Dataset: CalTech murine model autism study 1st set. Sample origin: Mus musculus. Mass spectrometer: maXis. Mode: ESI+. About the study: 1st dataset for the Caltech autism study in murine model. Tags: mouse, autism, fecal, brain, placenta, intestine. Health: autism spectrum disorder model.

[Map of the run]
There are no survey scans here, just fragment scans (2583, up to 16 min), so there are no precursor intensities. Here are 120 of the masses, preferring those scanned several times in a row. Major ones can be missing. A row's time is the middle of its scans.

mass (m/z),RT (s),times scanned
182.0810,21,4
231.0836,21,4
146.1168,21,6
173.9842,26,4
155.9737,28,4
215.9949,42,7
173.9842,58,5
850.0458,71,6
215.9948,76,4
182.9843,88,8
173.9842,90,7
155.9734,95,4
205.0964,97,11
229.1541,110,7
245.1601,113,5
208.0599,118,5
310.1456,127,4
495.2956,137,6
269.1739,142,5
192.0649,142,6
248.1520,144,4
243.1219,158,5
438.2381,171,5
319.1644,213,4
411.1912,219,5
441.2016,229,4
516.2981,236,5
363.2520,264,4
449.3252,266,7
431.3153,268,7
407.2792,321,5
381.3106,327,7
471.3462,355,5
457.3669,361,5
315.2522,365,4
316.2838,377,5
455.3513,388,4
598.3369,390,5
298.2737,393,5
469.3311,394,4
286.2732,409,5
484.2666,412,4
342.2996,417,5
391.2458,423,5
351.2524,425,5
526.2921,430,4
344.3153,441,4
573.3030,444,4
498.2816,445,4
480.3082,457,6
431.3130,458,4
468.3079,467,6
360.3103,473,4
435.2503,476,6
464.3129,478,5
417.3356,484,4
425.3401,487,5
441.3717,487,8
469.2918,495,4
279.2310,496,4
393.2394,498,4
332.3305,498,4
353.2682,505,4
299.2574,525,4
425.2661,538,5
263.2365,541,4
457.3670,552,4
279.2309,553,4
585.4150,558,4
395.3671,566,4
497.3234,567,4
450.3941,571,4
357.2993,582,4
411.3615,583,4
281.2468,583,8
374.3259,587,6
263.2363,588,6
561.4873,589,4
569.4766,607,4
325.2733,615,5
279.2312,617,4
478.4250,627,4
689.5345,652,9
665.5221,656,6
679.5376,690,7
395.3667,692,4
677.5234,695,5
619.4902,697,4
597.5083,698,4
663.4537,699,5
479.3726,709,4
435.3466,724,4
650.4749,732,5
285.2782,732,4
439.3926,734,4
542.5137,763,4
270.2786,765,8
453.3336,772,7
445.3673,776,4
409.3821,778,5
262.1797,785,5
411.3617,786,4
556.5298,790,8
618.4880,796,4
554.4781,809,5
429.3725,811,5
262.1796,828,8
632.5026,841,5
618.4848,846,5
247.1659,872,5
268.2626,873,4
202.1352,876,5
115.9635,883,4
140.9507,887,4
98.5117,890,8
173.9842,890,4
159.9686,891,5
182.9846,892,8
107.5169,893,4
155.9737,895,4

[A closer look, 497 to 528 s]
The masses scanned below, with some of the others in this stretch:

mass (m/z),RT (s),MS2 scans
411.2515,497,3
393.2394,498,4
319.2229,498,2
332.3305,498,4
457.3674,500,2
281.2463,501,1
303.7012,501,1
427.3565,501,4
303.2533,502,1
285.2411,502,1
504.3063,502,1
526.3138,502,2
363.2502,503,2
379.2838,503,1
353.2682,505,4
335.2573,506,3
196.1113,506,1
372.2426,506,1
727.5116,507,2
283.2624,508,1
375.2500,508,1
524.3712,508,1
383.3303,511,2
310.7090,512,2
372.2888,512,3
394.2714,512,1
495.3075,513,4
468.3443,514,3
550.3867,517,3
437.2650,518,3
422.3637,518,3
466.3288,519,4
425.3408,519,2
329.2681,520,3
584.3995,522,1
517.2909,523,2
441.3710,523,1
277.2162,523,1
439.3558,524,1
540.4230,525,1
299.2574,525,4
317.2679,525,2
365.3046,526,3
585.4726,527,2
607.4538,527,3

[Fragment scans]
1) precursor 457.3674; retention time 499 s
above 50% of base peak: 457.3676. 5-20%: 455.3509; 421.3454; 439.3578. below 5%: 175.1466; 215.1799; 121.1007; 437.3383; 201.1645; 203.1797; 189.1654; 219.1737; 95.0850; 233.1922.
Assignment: The ion is C30H49O3+.

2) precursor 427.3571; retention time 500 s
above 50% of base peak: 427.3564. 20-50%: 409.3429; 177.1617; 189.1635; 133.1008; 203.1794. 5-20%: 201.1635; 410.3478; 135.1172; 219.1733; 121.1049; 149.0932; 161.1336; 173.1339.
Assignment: The ion is C29H47O2+. This scan alone may not settle the call.

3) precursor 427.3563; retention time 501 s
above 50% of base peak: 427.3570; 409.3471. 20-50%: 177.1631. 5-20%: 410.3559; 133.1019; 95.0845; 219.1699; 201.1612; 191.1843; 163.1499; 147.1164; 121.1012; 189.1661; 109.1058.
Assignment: The ion is C29H47O2+.

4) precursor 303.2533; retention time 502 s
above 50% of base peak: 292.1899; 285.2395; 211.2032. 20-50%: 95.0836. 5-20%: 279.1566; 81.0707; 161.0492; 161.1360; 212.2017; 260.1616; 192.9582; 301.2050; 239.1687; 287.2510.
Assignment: No confident match or formula.

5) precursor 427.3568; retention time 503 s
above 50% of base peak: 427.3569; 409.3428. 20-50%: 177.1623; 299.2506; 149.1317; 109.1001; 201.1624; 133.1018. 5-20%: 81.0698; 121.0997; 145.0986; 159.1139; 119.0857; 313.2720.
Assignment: The ion is C29H47O2+.

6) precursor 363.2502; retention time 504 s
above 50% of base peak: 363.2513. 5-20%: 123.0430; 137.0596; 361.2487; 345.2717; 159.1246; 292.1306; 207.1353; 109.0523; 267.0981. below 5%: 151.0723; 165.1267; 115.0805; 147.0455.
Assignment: Low-mass fragments fit 165.1267 C11H17O+, 137.0596 C8H9O2+, 123.0430 C7H7O2+.

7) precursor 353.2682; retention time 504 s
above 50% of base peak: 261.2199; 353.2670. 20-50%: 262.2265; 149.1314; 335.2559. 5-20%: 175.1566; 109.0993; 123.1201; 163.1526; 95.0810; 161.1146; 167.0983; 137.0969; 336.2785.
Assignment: Tentatively the lipid MG 18:3 (C21H36O4, [M+H]+).

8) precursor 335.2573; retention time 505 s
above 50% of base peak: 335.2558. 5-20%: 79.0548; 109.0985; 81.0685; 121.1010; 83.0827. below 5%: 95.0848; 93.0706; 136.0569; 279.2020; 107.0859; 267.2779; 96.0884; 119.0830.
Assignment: Appears at about the same time as scan 7, and the two masses fit one molecule, C21H36O4, as [M+H]+ there and [M+H-H2O]+ here. The ion is then C21H35O3+.

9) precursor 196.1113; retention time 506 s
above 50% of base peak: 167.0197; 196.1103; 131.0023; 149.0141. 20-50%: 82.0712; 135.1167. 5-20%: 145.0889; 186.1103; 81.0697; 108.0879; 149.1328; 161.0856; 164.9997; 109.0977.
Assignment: Ion formula probably C14H14N+. May be an in-source fragment. Much of the strong signal is not assigned to this ion.

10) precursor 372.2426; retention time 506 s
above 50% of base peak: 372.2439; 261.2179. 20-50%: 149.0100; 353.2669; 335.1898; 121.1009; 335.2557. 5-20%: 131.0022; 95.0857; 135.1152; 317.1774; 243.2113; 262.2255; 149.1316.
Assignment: Low-mass fragments fit 149.1316 C11H17+, 121.1009 C9H13+.

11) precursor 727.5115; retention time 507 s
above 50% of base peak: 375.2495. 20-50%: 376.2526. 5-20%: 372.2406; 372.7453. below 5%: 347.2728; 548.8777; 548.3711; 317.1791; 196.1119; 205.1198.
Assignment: Appears at about the same time as scan 7, and together they fit one molecule, C21H36O4, as [M+H]+ there and [2M+Na]+ here. So this ion is probably C42H72NaO8+.
Peak formulas, by exact mass:
375.2495 C21H36NaO4+

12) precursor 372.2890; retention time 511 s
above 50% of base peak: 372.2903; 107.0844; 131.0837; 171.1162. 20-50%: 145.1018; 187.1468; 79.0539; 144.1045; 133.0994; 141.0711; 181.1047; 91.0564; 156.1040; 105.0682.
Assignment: The ion is C24H38NO2+.

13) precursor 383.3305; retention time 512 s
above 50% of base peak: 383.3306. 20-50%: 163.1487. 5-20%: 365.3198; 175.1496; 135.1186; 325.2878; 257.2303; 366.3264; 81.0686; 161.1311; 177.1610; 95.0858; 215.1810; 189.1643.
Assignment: The ion is C27H43O+. This scan alone may not settle the call.

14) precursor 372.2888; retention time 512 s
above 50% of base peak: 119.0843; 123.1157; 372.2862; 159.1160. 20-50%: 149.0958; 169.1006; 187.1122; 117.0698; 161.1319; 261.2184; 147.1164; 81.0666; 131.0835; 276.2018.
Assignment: Ion formula probably C24H38NO2+.

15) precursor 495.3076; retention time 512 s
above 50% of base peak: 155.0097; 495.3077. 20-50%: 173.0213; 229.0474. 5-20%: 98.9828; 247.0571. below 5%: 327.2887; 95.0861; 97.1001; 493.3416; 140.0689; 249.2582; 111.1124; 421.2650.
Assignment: C24H48O8P+; most likely C24H47O8P as [M+H]+. No structure assigned. Confidence 0.93. Class: Glycerophospholipids. This scan alone may not settle the call.
Peak formulas, by exact mass:
95.0861 C7H11+
98.9828 H4O4P+
155.0097 C3H8O5P+
247.0571 C6H16O8P+
327.2887 C20H39O3+ loss of C4H9O5P
495.3077 C24H48O8P+ (precursor)

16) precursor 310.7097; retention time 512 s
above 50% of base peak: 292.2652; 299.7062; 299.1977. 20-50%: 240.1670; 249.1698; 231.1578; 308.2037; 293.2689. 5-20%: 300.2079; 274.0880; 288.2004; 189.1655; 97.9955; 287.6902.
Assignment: Unknown.

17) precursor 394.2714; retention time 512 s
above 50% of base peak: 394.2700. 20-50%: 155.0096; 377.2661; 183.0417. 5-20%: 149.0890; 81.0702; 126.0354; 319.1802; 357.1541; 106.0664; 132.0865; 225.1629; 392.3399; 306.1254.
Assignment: Ion formula probably C24H37NNaO2+. This ion alone may not settle the call.

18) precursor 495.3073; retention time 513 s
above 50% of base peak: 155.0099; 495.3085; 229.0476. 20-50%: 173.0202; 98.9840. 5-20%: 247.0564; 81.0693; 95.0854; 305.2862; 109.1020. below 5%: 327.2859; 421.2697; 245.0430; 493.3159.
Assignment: Probably LPG O-18:2, C24H47O8P, as [M+H]+. Confidence 0.74.
Peak formulas, by exact mass:
81.0693 C6H9+
95.0854 C7H11+
98.9840 H4O4P+
155.0099 C3H8O5P+
173.0202 C3H10O6P+
247.0564 C6H16O8P+
421.2697 C21H42O6P+ loss of C3H6O2
495.3085 C24H48O8P+ (precursor)

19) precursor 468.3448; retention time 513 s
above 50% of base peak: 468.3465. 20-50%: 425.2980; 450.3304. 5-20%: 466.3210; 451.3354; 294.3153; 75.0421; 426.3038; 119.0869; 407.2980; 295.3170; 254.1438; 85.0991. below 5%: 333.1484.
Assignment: No annotation.

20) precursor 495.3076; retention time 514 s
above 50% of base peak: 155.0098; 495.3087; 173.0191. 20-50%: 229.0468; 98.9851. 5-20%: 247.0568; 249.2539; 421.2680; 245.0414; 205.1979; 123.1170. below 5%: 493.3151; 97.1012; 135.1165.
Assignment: C24H48O8P+; most likely C24H47O8P as [M+H]+. No structure assigned. Confidence 0.94. Class: Glycerophospholipids.
Peak formulas, by exact mass:
97.1012 C7H13+
123.1170 C9H15+
135.1165 C10H15+
155.0098 C3H8O5P+
229.0468 C6H14O7P+
245.0414 C6H14O8P+
247.0568 C6H16O8P+
495.3087 C24H48O8P+ (precursor)

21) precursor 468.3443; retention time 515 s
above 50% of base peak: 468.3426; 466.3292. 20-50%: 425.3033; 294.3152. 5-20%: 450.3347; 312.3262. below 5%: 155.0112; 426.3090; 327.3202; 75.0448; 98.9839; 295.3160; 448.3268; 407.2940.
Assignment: The ion is C23H51NO6P+. This scan alone may not settle the call.

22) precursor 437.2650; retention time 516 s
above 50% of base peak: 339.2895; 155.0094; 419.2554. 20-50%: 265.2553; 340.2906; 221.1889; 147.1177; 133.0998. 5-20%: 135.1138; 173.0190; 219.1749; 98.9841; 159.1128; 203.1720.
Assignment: The ion is C21H42O7P+.

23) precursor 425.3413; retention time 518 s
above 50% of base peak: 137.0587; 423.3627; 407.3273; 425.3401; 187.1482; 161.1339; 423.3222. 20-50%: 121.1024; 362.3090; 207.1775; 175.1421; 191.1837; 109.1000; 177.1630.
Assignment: Ion formula probably C29H45O2+.

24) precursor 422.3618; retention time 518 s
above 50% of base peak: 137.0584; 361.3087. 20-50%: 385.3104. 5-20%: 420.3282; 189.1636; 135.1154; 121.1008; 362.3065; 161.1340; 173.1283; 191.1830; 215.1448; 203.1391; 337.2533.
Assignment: The ion is C26H48NO3+. Confidence 0.93.
Peak formulas, by exact mass:
121.1008 C9H13+
135.1154 C10H15+
137.0584 C8H9O2+
189.1636 C14H21+
361.3087 C24H41O2+ loss of C2H7NO

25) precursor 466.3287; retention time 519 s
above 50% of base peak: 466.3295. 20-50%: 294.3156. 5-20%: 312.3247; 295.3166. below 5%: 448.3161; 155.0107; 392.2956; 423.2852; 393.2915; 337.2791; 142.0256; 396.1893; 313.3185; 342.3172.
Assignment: The ion is C23H49NO6P+. This scan alone may not settle the call.

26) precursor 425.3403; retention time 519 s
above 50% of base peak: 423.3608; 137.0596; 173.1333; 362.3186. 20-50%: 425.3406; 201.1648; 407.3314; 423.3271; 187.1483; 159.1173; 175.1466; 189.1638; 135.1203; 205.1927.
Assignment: Ion formula probably C29H45O2+.

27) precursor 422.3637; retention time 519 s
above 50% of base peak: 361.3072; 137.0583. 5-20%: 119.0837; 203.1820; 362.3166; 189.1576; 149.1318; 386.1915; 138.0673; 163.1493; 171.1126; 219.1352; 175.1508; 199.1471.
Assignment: Ion formula probably C26H48NO3+. This scan alone may not settle the call.

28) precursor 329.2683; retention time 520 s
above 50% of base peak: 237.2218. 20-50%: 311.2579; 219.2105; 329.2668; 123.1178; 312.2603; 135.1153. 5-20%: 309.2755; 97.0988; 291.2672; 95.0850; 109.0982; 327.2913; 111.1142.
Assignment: The ion is C19H37O4+.

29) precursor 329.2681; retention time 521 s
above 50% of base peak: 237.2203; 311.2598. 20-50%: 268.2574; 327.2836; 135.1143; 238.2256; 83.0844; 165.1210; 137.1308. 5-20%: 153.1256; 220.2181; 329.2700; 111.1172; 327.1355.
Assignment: Probably MG 16:1, C19H36O4, as [M+H]+. Much of the strong signal is not assigned to this ion.

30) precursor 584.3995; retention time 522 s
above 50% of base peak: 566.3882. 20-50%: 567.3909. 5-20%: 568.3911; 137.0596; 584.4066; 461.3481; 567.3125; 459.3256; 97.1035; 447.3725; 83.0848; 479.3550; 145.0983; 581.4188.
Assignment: Losses from the precursor: H2O to 566.3882. Low-mass fragments fit 137.0596 C8H9O2+, 83.0848 C6H11+.

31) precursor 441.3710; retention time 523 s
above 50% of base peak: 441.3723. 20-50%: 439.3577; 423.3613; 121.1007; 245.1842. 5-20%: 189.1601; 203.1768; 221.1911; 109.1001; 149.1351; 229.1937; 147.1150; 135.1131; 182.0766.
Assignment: Ion formula probably C30H49O2+.

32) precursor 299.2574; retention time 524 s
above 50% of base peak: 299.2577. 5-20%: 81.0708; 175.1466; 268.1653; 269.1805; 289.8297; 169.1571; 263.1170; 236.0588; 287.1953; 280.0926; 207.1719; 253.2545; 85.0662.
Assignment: Ion formula probably C18H35O3+.

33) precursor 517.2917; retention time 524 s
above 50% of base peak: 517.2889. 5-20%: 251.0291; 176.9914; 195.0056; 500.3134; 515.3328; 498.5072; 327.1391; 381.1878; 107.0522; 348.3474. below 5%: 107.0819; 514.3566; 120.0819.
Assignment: No annotation.

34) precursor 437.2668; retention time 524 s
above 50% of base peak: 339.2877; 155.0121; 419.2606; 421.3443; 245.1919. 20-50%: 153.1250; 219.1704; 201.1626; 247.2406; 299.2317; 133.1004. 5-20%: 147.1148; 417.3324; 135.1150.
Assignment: Ion formula probably C21H42O7P+. This scan alone may not settle the call.

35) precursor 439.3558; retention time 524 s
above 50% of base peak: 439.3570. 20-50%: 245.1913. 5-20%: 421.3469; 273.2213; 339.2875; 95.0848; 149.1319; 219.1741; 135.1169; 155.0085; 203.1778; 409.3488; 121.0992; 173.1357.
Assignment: Ion formula probably C30H47O2+. This ion alone may not settle the call.

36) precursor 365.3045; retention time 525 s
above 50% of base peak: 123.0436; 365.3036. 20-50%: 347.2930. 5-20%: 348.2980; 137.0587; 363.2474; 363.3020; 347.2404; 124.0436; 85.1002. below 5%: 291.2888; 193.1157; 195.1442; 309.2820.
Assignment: C23H41O3+; most likely C23H40O3 as [M+H]+. No structure assigned. Confidence 0.83.
Peak formulas, by exact mass:
85.1002 C6H13+
123.0436 C7H7O2+
137.0587 C8H9O2+
347.2930 C23H39O2+ loss of H2O
365.3036 C23H41O3+ (precursor)

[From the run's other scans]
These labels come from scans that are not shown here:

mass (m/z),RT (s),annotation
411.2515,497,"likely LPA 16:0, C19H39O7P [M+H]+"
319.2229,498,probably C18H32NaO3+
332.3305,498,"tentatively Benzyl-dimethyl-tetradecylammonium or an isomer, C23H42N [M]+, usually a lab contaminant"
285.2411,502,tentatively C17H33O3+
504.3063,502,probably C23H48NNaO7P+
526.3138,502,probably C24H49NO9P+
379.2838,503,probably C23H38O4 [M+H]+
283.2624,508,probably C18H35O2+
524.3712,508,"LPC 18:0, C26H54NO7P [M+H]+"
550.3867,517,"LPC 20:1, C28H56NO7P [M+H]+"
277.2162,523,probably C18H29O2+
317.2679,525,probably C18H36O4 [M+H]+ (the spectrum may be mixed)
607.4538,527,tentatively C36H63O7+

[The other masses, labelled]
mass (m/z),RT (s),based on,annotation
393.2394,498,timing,probably [M+H-H2O]+ of the molecule that gives 411.2515 (likely LPA 16:0)
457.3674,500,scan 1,probably C30H49O3+
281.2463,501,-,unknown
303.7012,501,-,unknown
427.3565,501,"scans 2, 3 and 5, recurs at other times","probably C29H47O2+ (perhaps background, or a peak's tail)"
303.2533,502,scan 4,unknown
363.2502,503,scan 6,unknown
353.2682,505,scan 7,"tentatively MG 18:3, C21H36O4 [M+H]+"
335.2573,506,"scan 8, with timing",probably [M+H-H2O]+ of the molecule that gives 353.2682 (tentatively MG 18:3)
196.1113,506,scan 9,tentatively C14H14N+ (the spectrum may be mixed)
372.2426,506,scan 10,unknown
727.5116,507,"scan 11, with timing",probably [2M+Na]+ of the molecule that gives 353.2682 (tentatively MG 18:3)
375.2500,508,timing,probably [M+Na]+ of the molecule that gives 353.2682 (tentatively MG 18:3)
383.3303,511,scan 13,probably C27H43O+
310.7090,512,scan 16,unknown
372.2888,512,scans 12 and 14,probably C24H38NO2+
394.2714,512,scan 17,tentatively C24H37NNaO2+
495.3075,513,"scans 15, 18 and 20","likely LPG O-18:2, C24H47O8P [M+H]+"
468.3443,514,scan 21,probably C23H51NO6P+
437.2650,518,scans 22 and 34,probably C21H42O7P+
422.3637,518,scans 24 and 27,C26H48NO3+
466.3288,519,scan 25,probably C23H49NO6P+
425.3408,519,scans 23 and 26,tentatively C29H45O2+
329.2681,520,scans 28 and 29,"likely MG 16:1, C19H36O4 [M+H]+ (the spectrum may be mixed)"
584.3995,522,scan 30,unknown
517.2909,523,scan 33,unknown
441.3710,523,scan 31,tentatively C30H49O2+
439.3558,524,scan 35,tentatively C30H47O2+
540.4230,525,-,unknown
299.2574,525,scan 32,tentatively C18H35O3+
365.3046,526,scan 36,probably C23H40O3 [M+H]+
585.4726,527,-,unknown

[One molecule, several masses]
- At 497 s, 2 masses probably come from one molecule, likely LPA 16:0 (C19H39O7P): 411.2515 [M+H]+ and 393.2394 [M+H-H2O]+.
- At 505 s, 4 masses probably come from one molecule, tentatively MG 18:3 (C21H36O4): 353.2682 [M+H]+, 375.2500 [M+Na]+, 335.2573 [M+H-H2O]+ and 727.5116 [2M+Na]+.